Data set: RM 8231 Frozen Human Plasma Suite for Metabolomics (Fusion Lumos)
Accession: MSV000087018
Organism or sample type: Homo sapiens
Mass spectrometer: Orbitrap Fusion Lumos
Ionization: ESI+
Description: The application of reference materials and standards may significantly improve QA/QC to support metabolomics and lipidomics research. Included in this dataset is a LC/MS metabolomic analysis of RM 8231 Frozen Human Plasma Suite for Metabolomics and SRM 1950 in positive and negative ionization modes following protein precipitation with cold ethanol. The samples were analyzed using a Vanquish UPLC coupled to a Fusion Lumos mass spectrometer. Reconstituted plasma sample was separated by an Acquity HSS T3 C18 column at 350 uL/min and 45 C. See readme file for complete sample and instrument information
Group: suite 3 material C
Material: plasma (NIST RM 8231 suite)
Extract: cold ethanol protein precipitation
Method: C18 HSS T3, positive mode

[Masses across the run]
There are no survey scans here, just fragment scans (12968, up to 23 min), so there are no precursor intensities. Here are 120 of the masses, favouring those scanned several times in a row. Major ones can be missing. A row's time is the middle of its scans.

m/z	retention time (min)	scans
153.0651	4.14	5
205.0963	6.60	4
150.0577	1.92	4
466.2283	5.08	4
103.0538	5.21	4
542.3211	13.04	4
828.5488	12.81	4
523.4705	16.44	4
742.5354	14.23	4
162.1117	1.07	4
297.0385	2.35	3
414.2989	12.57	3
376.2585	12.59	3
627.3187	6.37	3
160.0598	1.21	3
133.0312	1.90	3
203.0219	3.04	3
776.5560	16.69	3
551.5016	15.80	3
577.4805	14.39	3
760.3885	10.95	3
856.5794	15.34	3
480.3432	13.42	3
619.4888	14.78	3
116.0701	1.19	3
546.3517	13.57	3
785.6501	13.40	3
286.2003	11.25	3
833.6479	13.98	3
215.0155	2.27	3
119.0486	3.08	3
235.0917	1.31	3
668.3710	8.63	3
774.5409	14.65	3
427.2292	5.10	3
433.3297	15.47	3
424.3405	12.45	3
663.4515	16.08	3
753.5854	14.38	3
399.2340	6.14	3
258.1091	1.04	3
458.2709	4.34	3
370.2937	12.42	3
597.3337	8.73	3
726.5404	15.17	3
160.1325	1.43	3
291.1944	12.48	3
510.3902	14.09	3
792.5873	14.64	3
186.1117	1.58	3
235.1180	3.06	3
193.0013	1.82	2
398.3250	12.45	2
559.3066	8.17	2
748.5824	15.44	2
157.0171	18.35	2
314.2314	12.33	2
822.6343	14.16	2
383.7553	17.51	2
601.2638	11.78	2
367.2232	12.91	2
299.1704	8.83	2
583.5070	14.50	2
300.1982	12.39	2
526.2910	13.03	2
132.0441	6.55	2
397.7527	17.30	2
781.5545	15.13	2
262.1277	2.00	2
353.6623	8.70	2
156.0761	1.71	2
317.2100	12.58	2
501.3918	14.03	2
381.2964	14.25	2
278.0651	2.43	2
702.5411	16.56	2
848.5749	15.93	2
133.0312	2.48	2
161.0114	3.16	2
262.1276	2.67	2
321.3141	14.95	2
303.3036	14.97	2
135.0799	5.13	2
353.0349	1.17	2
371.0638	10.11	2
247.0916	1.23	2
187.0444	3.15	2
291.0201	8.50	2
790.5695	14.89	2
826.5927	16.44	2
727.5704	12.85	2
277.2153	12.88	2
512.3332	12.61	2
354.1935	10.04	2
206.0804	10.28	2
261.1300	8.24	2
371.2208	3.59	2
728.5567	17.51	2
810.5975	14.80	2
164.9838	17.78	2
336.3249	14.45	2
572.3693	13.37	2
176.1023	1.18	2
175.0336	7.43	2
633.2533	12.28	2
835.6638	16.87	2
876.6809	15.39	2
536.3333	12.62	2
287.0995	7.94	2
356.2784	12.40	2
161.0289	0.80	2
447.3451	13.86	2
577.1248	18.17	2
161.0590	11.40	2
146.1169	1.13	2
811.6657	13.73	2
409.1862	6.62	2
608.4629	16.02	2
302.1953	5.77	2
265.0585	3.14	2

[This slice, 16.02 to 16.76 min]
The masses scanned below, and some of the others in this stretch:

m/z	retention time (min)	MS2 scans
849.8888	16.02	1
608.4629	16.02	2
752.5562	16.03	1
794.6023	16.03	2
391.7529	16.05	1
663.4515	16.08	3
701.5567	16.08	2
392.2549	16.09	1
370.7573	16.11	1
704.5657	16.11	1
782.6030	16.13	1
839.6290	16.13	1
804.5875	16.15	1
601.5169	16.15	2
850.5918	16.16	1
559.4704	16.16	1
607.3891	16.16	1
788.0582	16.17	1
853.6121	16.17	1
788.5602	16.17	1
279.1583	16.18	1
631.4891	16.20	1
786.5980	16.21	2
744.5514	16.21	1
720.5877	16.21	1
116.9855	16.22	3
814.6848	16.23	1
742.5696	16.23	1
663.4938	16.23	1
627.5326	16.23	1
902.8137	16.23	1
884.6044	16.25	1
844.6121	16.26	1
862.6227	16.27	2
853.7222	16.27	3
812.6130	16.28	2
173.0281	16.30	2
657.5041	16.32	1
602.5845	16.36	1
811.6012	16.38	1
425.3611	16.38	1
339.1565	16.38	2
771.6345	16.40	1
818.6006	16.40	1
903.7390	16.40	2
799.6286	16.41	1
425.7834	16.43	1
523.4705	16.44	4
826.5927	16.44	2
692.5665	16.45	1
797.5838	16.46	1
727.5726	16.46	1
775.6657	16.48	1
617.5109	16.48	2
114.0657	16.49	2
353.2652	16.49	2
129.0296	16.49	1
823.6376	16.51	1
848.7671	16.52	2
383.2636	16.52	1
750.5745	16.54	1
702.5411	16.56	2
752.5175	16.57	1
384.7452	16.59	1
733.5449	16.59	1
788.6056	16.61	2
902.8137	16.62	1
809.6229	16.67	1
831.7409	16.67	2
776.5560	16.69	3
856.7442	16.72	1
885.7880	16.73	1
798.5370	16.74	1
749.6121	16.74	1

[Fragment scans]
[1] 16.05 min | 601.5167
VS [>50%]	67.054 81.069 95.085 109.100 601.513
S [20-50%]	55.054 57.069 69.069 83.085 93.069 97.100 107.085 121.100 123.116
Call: Ion C39H69O4+, likely [M+H-H2O]+ of C39H70O5; structure open. Likely class: Glycerolipids.
Peak assignments: 55.054: C4H7+; 57.069: C4H9+; 67.054: C5H7+; 69.069: C5H9+; 81.069: C6H9+; 83.085: C6H11+; 93.069: C7H9+; 95.085: C7H11+; 97.100: C7H13+; 107.085: C8H11+; 109.100: C8H13+; 121.100: C9H13+; 123.116: C9H15+; 601.513: C39H69O4+ (precursor)

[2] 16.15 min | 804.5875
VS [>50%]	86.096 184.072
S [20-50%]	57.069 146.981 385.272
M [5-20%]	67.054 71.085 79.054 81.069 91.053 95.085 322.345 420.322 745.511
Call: Composition C47H83NO7P+; not identified further. Likely class: Glycerophospholipids. A better scan would help confirm this.
Peak assignments: 57.069: C4H9+; 67.054: C5H7+; 71.085: C5H11+; 79.054: C6H7+; 81.069: C6H9+; 86.096: C5H12N+; 91.053: C7H7+; 95.085: C7H11+; 184.072: C5H15NO4P+; 322.345: C22H44N+; 420.322: C29H42NO+; 745.511: C44H74O7P+ (C3H9N lost)

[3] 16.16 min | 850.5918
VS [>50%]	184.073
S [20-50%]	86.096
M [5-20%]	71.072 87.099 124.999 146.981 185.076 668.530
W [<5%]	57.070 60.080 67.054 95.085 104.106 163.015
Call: Tentatively the lipid PC 40:6;O (C48H84NO9P, [M+H]+).
Peak assignments: 86.096: C5H12N+; 104.106: C5H14NO+; 124.999: C2H6O4P+; 184.073: C5H15NO4P+

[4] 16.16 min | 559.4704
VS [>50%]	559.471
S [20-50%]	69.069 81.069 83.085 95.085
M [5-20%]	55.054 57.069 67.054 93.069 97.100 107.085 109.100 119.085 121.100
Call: Ion formula probably C36H63O4+. A better scan would help confirm this.
Peak assignments: 55.054: C4H7+; 57.069: C4H9+; 67.054: C5H7+; 69.069: C5H9+; 81.069: C6H9+; 83.085: C6H11+; 93.069: C7H9+; 95.085: C7H11+; 97.100: C7H13+; 107.085: C8H11+; 109.100: C8H13+; 119.085: C9H11+; 121.100: C9H13+; 559.471: C36H63O4+ (precursor)

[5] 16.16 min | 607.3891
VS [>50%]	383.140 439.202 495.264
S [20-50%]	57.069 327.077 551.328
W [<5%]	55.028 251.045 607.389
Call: Ion C38H56O4P+, likely [M+H]+ of C38H55O4P; structure open.

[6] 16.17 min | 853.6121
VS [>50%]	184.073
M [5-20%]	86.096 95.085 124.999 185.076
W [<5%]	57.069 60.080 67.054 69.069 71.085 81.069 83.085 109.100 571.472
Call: Small ions: 95.085 C7H11+, 86.096 C5H12N+. No confident formula. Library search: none.

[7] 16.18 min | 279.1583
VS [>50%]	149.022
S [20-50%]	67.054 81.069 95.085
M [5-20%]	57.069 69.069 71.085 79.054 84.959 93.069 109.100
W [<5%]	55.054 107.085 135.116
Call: Ion C16H23O4+, likely [M+H]+ of C16H22O4; structure open. Likely class: Benzene and substituted derivatives.
Peak assignments: 55.054: C4H7+; 57.069: C4H9+; 67.054: C5H7+; 69.069: C5H9+; 71.085: C5H11+; 79.054: C6H7+; 81.069: C6H9+; 93.069: C7H9+; 95.085: C7H11+; 107.085: C8H11+; 109.100: C8H13+; 135.116: C10H15+; 149.022: C8H5O3+

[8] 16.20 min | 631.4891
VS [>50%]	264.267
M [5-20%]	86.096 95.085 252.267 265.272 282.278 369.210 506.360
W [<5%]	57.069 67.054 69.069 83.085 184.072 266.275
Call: Ion formula probably C37H68NaO6+. This spectrum alone may not be enough to confirm it. Much of the strong signal is not assigned to this ion.

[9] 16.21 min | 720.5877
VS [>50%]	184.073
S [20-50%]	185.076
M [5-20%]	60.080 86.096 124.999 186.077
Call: [M+H]+ of PC O-32:0, C40H82NO7P (rule-based lipid annotation).
Peak assignments: 60.080: C3H10N+; 86.096: C5H12N+; 124.999: C2H6O4P+; 184.073: C5H15NO4P+

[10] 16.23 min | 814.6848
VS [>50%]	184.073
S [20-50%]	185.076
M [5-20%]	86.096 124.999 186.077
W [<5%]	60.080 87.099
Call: [M+H]+ of SM 42:2;O2, C47H93N2O6P. The selected precursor is its M+1 isotope peak.

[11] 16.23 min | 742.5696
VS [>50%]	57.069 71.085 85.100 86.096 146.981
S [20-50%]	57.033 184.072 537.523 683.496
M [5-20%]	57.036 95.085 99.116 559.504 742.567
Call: Elutes with scan 9, and the two masses fit one molecule, C40H82NO7P, as [M+H]+ there and [M+Na]+ here. That would make the ion C40H82NNaO7P+.
Peak assignments: 57.033: C3H5O+; 57.069: C4H9+; 71.085: C5H11+; 85.100: C6H13+; 86.096: C5H12N+; 95.085: C7H11+; 99.116: C7H15+; 146.981: C2H5NaO4P+; 537.523: C38H67N+•; 742.567: C40H82NNaO7P+ (precursor)

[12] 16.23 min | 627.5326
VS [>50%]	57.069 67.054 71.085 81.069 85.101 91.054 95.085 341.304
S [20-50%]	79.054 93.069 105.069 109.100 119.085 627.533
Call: Ion formula probably C41H71O4+.
Peak assignments: 57.069: C4H9+; 67.054: C5H7+; 71.085: C5H11+; 79.054: C6H7+; 81.069: C6H9+; 85.101: C6H13+; 91.054: C7H7+; 93.069: C7H9+; 95.085: C7H11+; 105.069: C8H9+; 109.100: C8H13+; 119.085: C9H11+; 627.533: C41H71O4+ (precursor)

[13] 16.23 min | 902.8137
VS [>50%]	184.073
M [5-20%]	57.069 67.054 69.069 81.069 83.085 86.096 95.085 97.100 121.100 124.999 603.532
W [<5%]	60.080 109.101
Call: Small ions: 121.100 C9H13+, 97.100 C7H13+, 95.085 C7H11+, 86.096 C5H12N+, 83.085 C6H11+, 81.069 C6H9+, 69.069 C5H9+, 67.054 C5H7+, 57.069 C4H9+. No confident formula. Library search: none.

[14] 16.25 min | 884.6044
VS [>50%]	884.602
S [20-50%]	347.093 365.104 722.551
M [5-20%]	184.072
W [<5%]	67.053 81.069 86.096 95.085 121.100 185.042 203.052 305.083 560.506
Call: Neutral losses: C6H10O5 to 722.551. Small ions: 121.100 C9H13+, 95.085 C7H11+, 86.096 C5H12N+, 81.069 C6H9+, 67.053 C5H7+. No confident formula. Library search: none.

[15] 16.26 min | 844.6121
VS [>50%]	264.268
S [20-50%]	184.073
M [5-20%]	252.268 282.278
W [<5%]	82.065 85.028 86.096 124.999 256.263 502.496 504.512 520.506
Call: Tentatively the lipid Hex2Cer 34:1;O2 (C46H87NO13, [M+H-H2O]+).
Peak assignments: 86.096: C5H12N+; 264.268: C18H34N+; 520.506: C34H66NO2+

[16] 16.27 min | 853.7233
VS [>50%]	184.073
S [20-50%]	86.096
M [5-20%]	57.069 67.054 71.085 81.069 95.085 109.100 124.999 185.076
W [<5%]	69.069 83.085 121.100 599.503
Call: Small ions: 109.100 C8H13+, 95.085 C7H11+, 86.096 C5H12N+, 81.069 C6H9+, 71.085 C5H11+, 67.054 C5H7+, 57.069 C4H9+. No confident formula. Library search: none.

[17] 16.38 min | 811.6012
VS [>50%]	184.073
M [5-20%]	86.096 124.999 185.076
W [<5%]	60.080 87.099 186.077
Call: Probably PC 38:4, C46H84NO8P, as [M+H]+. The selected precursor is its M+1 isotope peak.

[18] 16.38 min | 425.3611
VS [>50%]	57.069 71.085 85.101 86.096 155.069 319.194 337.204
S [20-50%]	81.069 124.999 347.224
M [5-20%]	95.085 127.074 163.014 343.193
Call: Small ions: 155.069 C8H11O3+, 127.074 C7H11O2+, 95.085 C7H11+, 86.096 C5H12N+, 85.101 C6H13+, 81.069 C6H9+, 71.085 C5H11+, 57.069 C4H9+. No confident formula. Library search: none.

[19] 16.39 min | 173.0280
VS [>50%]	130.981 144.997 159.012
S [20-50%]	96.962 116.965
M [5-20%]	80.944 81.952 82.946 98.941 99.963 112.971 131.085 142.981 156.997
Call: Reads as inorganic or metal-containing ion. A better scan would help confirm this.

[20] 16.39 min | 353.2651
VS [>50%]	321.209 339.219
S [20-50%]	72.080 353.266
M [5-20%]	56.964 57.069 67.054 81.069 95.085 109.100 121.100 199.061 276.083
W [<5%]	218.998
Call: Ion formula probably C19H38NaO4+. A better scan would help confirm this. Much of the strong signal is not assigned to this ion.

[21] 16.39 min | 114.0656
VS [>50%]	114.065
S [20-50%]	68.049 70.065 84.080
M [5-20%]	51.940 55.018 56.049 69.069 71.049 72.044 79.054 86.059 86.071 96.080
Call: Ion C4H8N3O+, likely [M+H]+ of C4H7N3O; structure open.

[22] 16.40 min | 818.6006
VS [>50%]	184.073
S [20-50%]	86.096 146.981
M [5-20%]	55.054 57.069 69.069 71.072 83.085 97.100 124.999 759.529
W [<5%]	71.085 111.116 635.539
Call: Small ions: 97.100 C7H13+, 86.096 C5H12N+, 83.085 C6H11+, 69.069 C5H9+, 57.069 C4H9+, 55.054 C4H7+. No confident formula. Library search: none.

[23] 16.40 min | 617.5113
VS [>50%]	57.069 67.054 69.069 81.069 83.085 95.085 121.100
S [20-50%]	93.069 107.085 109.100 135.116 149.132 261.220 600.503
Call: Ion C39H69O5+, likely [M+H]+ of C39H68O5; structure open. A better scan would help confirm this.
Peak assignments: 57.069: C4H9+; 67.054: C5H7+; 69.069: C5H9+; 81.069: C6H9+; 83.085: C6H11+; 93.069: C7H9+; 95.085: C7H11+; 107.085: C8H11+; 109.100: C8H13+; 121.100: C9H13+; 135.116: C10H15+; 149.132: C11H17+; 261.220: C18H29O+

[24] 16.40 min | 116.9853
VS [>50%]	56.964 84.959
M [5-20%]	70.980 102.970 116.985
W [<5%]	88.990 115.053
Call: Reads as inorganic or metal-containing ion.

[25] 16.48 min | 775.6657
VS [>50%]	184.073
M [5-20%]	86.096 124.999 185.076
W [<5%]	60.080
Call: SM 39:0;O2, C44H91N2O6P, [M+H]+; sphingomyelin by its class-specific fragments. Only the total of carbons and double bonds is known.
Peak assignments: 86.096: C5H12N+; 124.999: C2H6O4P+; 184.073: C5H15NO4P+

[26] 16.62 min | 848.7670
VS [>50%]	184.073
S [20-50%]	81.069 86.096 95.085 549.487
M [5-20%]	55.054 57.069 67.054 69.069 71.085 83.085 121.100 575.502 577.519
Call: The ion is best explained as C53H102NO6+.
Peak assignments: 55.054: C4H7+; 57.069: C4H9+; 67.054: C5H7+; 69.069: C5H9+; 71.085: C5H11+; 81.069: C6H9+; 83.085: C6H11+; 86.096: C5H12N+; 95.085: C7H11+; 121.100: C9H13+

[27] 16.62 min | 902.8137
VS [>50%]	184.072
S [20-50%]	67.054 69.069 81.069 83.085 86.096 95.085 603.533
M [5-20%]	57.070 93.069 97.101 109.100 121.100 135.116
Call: The ion is best explained as C57H108NO6+.
Peak assignments: 57.070: C4H9+; 67.054: C5H7+; 69.069: C5H9+; 81.069: C6H9+; 83.085: C6H11+; 86.096: C5H12N+; 93.069: C7H9+; 95.085: C7H11+; 97.101: C7H13+; 109.100: C8H13+; 121.100: C9H13+; 135.116: C10H15+

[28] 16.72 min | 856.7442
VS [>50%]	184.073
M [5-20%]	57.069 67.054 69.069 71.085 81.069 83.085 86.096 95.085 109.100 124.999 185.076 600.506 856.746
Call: Small ions: 109.100 C8H13+, 95.085 C7H11+, 86.096 C5H12N+, 83.085 C6H11+, 81.069 C6H9+, 71.085 C5H11+, 69.069 C5H9+, 67.054 C5H7+, 57.069 C4H9+. No confident formula. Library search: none.

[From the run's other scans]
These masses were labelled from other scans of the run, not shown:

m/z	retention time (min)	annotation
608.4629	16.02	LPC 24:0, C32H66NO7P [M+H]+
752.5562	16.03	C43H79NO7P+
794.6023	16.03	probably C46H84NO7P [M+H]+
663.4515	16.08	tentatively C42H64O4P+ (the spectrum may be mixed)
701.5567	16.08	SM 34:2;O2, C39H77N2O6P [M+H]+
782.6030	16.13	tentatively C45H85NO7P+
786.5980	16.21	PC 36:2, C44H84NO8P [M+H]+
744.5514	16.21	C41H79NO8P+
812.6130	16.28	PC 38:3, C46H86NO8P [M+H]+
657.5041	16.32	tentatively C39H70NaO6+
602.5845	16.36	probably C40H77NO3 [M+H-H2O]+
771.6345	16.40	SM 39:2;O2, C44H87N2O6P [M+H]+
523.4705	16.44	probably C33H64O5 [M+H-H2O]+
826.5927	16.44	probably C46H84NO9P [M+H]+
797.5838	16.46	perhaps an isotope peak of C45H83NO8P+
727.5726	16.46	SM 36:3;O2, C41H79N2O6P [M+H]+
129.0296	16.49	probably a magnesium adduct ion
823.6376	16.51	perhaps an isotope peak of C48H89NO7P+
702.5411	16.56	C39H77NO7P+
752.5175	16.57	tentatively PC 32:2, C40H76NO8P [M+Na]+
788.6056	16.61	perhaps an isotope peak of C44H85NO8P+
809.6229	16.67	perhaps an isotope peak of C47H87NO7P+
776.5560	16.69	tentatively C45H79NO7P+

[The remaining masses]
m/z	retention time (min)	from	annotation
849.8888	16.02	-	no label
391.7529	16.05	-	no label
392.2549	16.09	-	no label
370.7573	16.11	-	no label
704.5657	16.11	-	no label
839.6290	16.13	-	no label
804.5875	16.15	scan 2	probably C47H83NO7P+
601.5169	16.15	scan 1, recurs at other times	probably C39H70O5 [M+H-H2O]+ (perhaps background, or a peak's tail)
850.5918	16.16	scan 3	tentatively PC 40:6;O, C48H84NO9P [M+H]+
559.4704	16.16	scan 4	tentatively C36H63O4+
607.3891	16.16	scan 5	probably C38H55O4P [M+H]+
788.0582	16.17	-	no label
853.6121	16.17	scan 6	no label
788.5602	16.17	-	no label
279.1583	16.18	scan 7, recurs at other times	probably C16H22O4 [M+H]+ (perhaps background, or a peak's tail)
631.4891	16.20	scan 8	tentatively C37H68NaO6+ (the spectrum may be mixed)
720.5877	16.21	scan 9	PC O-32:0, C40H82NO7P [M+H]+
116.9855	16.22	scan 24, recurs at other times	probably an inorganic or metal-containing ion (perhaps background, or a peak's tail)
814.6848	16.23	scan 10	perhaps an isotope peak of C47H94N2O6P+
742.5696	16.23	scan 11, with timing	probably [M+Na]+ of the molecule that gives 720.5877 (PC O-32:0)
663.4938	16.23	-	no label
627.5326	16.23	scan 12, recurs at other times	tentatively C41H71O4+ (perhaps background, or a peak's tail)
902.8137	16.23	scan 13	no label
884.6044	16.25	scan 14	no label
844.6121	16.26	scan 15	tentatively Hex2Cer 34:1;O2, C46H87NO13 [M+H-H2O]+
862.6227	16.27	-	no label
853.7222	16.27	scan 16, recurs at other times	no label (perhaps background, or a peak's tail)
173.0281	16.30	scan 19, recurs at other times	probably an inorganic or metal-containing ion (perhaps background, or a peak's tail)
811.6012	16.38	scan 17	perhaps an isotope peak of C46H85NO8P+
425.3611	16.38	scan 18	no label
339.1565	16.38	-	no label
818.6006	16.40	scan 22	no label
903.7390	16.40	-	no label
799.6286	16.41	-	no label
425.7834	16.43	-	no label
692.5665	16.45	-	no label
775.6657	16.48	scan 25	SM 39:0;O2, C44H91N2O6P [M+H]+
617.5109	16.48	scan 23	probably C39H68O5 [M+H]+
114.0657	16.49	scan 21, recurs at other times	probably C4H7N3O [M+H]+ (perhaps background, or a peak's tail)
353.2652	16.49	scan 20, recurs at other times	tentatively C19H38NaO4+ (the spectrum may be mixed) (perhaps background, or a peak's tail)
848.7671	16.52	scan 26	C53H102NO6+
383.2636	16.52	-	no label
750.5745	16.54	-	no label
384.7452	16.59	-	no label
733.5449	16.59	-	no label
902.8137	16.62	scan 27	C57H108NO6+
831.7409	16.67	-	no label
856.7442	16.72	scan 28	no label
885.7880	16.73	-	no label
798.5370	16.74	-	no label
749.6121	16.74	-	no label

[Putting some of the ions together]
- At 16.21 min, 2 masses probably come from one molecule, PC O-32:0 (C40H82NO7P): 720.5877 [M+H]+ and 742.5696 [M+Na]+.